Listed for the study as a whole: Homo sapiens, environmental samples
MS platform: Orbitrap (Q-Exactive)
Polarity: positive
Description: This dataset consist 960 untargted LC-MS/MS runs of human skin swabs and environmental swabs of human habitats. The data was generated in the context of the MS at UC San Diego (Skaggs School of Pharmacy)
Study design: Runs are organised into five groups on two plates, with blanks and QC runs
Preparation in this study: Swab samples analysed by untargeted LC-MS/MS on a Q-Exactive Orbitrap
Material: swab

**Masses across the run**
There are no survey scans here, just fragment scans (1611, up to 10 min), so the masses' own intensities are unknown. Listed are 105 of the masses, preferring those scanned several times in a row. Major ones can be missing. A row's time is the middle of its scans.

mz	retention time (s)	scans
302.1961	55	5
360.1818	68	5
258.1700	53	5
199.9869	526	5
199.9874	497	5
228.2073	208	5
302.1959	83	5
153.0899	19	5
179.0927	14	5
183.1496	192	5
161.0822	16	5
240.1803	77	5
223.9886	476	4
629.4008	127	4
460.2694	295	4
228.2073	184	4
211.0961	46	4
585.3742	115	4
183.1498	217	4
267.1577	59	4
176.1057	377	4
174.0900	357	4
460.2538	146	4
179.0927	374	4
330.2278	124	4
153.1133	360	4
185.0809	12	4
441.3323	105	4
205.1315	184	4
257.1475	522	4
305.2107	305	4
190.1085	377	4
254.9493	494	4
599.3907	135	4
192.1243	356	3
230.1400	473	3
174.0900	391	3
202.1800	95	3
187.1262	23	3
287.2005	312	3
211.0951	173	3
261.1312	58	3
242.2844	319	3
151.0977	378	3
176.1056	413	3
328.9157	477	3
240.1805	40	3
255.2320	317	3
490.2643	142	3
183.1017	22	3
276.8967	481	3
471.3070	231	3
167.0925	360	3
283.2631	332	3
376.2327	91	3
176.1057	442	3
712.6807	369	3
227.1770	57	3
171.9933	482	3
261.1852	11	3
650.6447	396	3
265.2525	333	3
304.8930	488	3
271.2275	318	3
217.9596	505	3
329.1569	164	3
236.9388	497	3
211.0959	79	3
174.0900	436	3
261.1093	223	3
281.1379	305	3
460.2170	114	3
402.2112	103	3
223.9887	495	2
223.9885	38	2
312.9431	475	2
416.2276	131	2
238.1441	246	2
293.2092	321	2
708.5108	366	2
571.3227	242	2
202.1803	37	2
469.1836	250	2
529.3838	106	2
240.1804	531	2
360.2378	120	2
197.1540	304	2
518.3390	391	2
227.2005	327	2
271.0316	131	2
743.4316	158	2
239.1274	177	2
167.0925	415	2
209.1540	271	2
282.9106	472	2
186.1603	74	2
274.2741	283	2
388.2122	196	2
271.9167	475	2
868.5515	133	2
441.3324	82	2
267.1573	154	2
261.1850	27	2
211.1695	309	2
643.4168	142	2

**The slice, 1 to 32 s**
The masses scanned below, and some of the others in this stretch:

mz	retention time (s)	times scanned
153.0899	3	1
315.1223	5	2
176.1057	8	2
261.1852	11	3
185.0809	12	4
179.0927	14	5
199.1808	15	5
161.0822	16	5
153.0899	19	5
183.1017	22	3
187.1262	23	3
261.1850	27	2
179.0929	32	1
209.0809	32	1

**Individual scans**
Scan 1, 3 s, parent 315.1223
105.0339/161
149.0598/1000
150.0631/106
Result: Likely Diethylene glycol dibenzoate, O=C(OCCOCCOC(=O)c1ccccc1)c1ccccc1 or a close isomer (C18H18O5, [M+H]+).
Peaks: 149.0598 C9H9O2+; 105.0339 C7H5O+
Chance of each structure for C18H18O5 [M+H]+: Diethylene glycol dibenzoate, O=C(OCCOCCOC(=O)c1ccccc1)c1ccccc1 42%; other 58%

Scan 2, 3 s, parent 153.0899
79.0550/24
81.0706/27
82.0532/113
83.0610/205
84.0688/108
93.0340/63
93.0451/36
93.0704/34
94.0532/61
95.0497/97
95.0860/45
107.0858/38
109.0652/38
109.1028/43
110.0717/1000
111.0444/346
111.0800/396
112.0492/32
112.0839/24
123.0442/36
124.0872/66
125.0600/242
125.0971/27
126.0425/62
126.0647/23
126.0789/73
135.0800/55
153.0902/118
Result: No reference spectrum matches. No formula scored well. Losses from the precursor: C2H4 to 125.0600, C2H2O to 111.0800, C3H6 to 111.0444. By mass alone: 125.0600 C7H9O2+, 124.0872 C6H10N3+, 111.0444 C6H7O2+, 110.0717 C5H8N3+, 95.0497 C6H7O+, 93.0340 C6H5O+, 83.0610 C4H7N2+. Commonly read as 110.0717 (histidine immonium), though other structures fit.

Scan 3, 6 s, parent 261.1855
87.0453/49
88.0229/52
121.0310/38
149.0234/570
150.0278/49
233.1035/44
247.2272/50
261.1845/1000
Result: Tentative composition C17H25O2+. This scan alone may not settle the call.

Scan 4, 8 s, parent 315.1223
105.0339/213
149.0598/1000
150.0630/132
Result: Likely Diethylene glycol dibenzoate, O=C(OCCOCCOC(=O)c1ccccc1)c1ccccc1 or a close isomer (C18H18O5, [M+H]+).
Peaks: 149.0598 C9H9O2+; 105.0339 C7H5O+
Chance of each structure for C18H18O5 [M+H]+: Diethylene glycol dibenzoate, O=C(OCCOCCOC(=O)c1ccccc1)c1ccccc1 42%; other 58%

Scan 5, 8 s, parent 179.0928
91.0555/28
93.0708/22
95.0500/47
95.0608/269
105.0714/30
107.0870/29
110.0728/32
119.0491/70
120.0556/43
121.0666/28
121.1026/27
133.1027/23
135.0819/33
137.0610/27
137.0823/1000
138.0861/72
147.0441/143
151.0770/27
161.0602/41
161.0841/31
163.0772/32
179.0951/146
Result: Tentative composition C8H11N4O+. This scan alone may not settle the call.
Peaks: 179.0951 C8H11N4O+ (precursor); 147.0441 C7H5N3O+•; 137.0823 C6H9N4+ (loss of C2H2O); 120.0556 C6H6N3+ (loss of C2H5NO); 95.0608 C5H7N2+ (loss of C3H4N2O); 95.0500 C6H7O+ (loss of C2H4N4)

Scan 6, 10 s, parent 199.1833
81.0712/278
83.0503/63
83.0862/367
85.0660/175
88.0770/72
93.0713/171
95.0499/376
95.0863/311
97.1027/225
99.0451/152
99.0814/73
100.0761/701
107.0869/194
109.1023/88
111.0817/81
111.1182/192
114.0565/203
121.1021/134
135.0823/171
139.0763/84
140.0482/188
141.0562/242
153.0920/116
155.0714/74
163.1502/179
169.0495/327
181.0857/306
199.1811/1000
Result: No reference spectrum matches. No formula scored well. By mass alone: 99.0814 C6H11O+.

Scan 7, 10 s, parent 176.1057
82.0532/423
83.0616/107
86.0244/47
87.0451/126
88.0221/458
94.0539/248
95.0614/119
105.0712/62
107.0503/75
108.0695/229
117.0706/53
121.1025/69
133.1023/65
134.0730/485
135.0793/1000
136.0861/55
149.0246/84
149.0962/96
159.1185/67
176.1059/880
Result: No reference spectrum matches. No formula scored well.

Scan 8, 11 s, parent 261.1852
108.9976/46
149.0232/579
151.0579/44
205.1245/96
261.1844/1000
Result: Tentative composition C17H25O2+. This scan alone may not settle the call.

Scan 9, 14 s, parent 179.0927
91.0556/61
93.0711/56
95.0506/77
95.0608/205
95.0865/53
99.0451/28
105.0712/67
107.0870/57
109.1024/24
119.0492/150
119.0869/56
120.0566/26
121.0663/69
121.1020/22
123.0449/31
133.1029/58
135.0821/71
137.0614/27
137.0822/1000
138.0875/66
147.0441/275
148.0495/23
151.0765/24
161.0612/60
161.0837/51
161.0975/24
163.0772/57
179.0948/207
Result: Tentative composition C8H11N4O+. This scan alone may not settle the call.
Peaks: 179.0948 C8H11N4O+ (precursor); 147.0441 C7H5N3O+•; 137.0822 C6H9N4+ (loss of C2H2O); 95.0608 C5H7N2+ (loss of C3H4N2O)

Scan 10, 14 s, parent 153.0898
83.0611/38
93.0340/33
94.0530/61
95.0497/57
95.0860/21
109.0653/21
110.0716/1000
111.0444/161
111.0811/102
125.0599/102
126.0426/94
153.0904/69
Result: Likely formula C9H12O2 ([M+H]+, ion C9H13O2+).

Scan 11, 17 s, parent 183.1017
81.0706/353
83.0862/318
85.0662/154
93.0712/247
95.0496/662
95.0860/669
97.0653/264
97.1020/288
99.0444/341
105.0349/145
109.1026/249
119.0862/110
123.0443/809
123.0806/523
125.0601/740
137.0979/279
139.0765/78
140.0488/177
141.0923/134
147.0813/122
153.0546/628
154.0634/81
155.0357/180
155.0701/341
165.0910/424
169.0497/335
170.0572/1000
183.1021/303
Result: Likely formula C10H14O3 ([M+H]+, ion C10H15O3+).
Peaks: 183.1021 C10H15O3+ (precursor); 165.0910 C10H13O2+ (loss of H2O); 155.0701 C8H11O3+ (loss of C2H4); 153.0546 C8H9O3+ (loss of C2H6); 147.0813 C10H11O+ (loss of 2 H2O); 141.0923 C8H13O2+ (loss of C2H2O); 139.0765 C8H11O2+ (loss of C2H4O); 125.0601 C7H9O2+ (loss of C3H6O); 123.0806 C8H11O+ (loss of C2H4O2); 123.0443 C7H7O2+ (loss of C3H8O); 119.0862 C9H11+ (loss of CH2O2 + H2O); 99.0444 C5H7O2+ (loss of C5H8O); 97.1020 C7H13+ (loss of C3H2O3); 97.0653 C6H9O+ (loss of C4H6O2); 95.0860 C7H11+ (loss of C3H4O3); 95.0496 C6H7O+ (loss of C4H8O2); 93.0712 C7H9+ (loss of C3H6O3); 83.0862 C6H11+; 81.0706 C6H9+

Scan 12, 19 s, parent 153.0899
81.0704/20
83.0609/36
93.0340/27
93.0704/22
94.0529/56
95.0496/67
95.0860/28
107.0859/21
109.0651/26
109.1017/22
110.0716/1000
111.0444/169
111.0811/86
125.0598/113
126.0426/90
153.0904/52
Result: Likely formula C9H12O2 ([M+H]+, ion C9H13O2+).

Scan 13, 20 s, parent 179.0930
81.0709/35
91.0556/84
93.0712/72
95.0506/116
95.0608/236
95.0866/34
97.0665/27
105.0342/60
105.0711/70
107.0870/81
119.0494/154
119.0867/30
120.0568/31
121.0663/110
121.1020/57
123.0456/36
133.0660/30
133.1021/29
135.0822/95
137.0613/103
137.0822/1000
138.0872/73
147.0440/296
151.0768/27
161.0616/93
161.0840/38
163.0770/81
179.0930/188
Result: Tentative composition C8H11N4O+. This scan alone may not settle the call.
Peaks: 179.0930 C8H11N4O+ (precursor); 147.0440 C7H5N3O+•; 137.0822 C6H9N4+ (loss of C2H2O); 95.0608 C5H7N2+ (loss of C3H4N2O)

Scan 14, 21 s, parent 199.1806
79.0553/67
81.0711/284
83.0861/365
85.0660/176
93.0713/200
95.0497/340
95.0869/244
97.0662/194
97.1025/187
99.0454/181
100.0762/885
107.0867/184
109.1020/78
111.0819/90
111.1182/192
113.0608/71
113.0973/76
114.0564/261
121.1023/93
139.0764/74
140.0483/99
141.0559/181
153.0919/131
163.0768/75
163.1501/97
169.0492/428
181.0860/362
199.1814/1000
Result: Tentative composition C11H23N2O+. Another ion of the same compound would help confirm this.

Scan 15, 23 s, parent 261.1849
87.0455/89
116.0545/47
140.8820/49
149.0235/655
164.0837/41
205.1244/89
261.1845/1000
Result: Tentative composition C17H25O2+. This scan alone may not settle the call.

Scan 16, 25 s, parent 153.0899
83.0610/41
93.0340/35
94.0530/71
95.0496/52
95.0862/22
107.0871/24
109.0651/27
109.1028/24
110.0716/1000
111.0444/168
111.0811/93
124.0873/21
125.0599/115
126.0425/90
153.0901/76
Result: Likely formula C9H12O2 ([M+H]+, ion C9H13O2+).

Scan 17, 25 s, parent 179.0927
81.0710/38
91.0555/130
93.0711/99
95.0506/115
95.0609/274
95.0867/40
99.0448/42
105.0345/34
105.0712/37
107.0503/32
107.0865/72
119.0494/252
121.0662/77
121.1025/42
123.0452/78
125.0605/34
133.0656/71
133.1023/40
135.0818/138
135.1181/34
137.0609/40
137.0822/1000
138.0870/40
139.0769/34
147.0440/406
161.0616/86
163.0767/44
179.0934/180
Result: Tentative composition C8H11N4O+. This scan alone may not settle the call.
Peaks: 179.0934 C8H11N4O+ (precursor); 147.0440 C7H5N3O+•; 137.0822 C6H9N4+ (loss of C2H2O); 95.0609 C5H7N2+ (loss of C3H4N2O)

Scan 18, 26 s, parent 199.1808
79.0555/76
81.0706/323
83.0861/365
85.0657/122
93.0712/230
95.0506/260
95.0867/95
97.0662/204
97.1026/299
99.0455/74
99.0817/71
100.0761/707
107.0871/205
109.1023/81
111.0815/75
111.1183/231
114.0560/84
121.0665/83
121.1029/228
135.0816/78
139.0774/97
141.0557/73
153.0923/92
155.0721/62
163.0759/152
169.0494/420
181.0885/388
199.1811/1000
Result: Tentative composition C11H23N2O+. Another ion of the same compound would help confirm this.

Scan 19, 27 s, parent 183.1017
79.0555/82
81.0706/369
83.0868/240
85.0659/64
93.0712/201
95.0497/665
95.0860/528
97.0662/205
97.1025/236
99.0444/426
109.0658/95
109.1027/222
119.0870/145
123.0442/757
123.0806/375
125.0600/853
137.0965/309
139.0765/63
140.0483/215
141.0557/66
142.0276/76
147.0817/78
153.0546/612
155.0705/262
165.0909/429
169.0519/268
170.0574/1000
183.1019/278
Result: Likely formula C10H14O3 ([M+H]+, ion C10H15O3+).
Peaks: 183.1019 C10H15O3+ (precursor); 165.0909 C10H13O2+ (loss of H2O); 155.0705 C8H11O3+ (loss of C2H4); 153.0546 C8H9O3+ (loss of C2H6); 147.0817 C10H11O+ (loss of 2 H2O); 141.0557 C7H9O3+ (loss of C3H6); 139.0765 C8H11O2+ (loss of C2H4O); 137.0965 C9H13O+ (loss of CH2O2); 125.0600 C7H9O2+ (loss of C3H6O); 123.0806 C8H11O+ (loss of C2H4O2); 123.0442 C7H7O2+ (loss of C3H8O); 109.0658 C7H9O+ (loss of C3H6O2); 99.0444 C5H7O2+ (loss of C5H8O); 95.0860 C7H11+ (loss of C3H4O3); 95.0497 C6H7O+ (loss of C4H8O2); 85.0659 C5H9O+ (loss of C5H6O2); 81.0706 C6H9+; 79.0555 C6H7+

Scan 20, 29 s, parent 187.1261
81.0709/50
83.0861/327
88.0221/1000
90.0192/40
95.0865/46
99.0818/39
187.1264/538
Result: Tentatively 3-cyclohexyl-1,1-dimethylthiourea, CN(C)C(=S)NC1CCCCC1 (C9H18N2S, [M+H]+).
Peaks: 187.1264 C9H19N2S+ (precursor); 95.0865 C7H11+ (loss of C2H8N2S); 88.0221 C3H6NS+ (loss of C6H13N); 83.0861 C6H11+; 81.0709 C6H9+
Chance of each structure for C9H18N2S [M+H]+: 3-cyclohexyl-1,1-dimethylthiourea, CN(C)C(=S)NC1CCCCC1 65%; other 35%

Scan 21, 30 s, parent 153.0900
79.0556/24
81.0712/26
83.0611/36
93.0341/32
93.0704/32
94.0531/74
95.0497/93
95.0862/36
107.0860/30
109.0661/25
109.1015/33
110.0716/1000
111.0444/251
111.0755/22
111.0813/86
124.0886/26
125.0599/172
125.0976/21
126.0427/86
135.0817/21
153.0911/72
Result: Likely formula C9H12O2 ([M+H]+, ion C9H13O2+).

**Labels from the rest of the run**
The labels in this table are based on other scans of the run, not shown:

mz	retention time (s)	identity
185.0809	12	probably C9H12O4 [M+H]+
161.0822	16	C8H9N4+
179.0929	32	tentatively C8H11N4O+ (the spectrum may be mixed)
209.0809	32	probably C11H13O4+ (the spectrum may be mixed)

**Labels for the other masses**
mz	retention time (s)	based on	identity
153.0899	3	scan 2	no label
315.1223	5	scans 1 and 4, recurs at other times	likely Diethylene glycol dibenzoate or an isomer, C18H18O5 [M+H]+, usually a lab contaminant (perhaps background, or a peak's tail)
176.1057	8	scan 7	no label
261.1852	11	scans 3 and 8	tentatively C17H25O2+
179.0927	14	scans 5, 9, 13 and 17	tentatively C8H11N4O+
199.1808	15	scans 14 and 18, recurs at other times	tentatively C11H23N2O+ (perhaps background, or a peak's tail)
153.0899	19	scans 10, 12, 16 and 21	probably C9H12O2 [M+H]+
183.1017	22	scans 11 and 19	probably C10H14O3 [M+H]+
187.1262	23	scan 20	tentatively 3-cyclohexyl-1,1-dimethylthiourea, C9H18N2S [M+H]+
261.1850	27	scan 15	tentatively C17H25O2+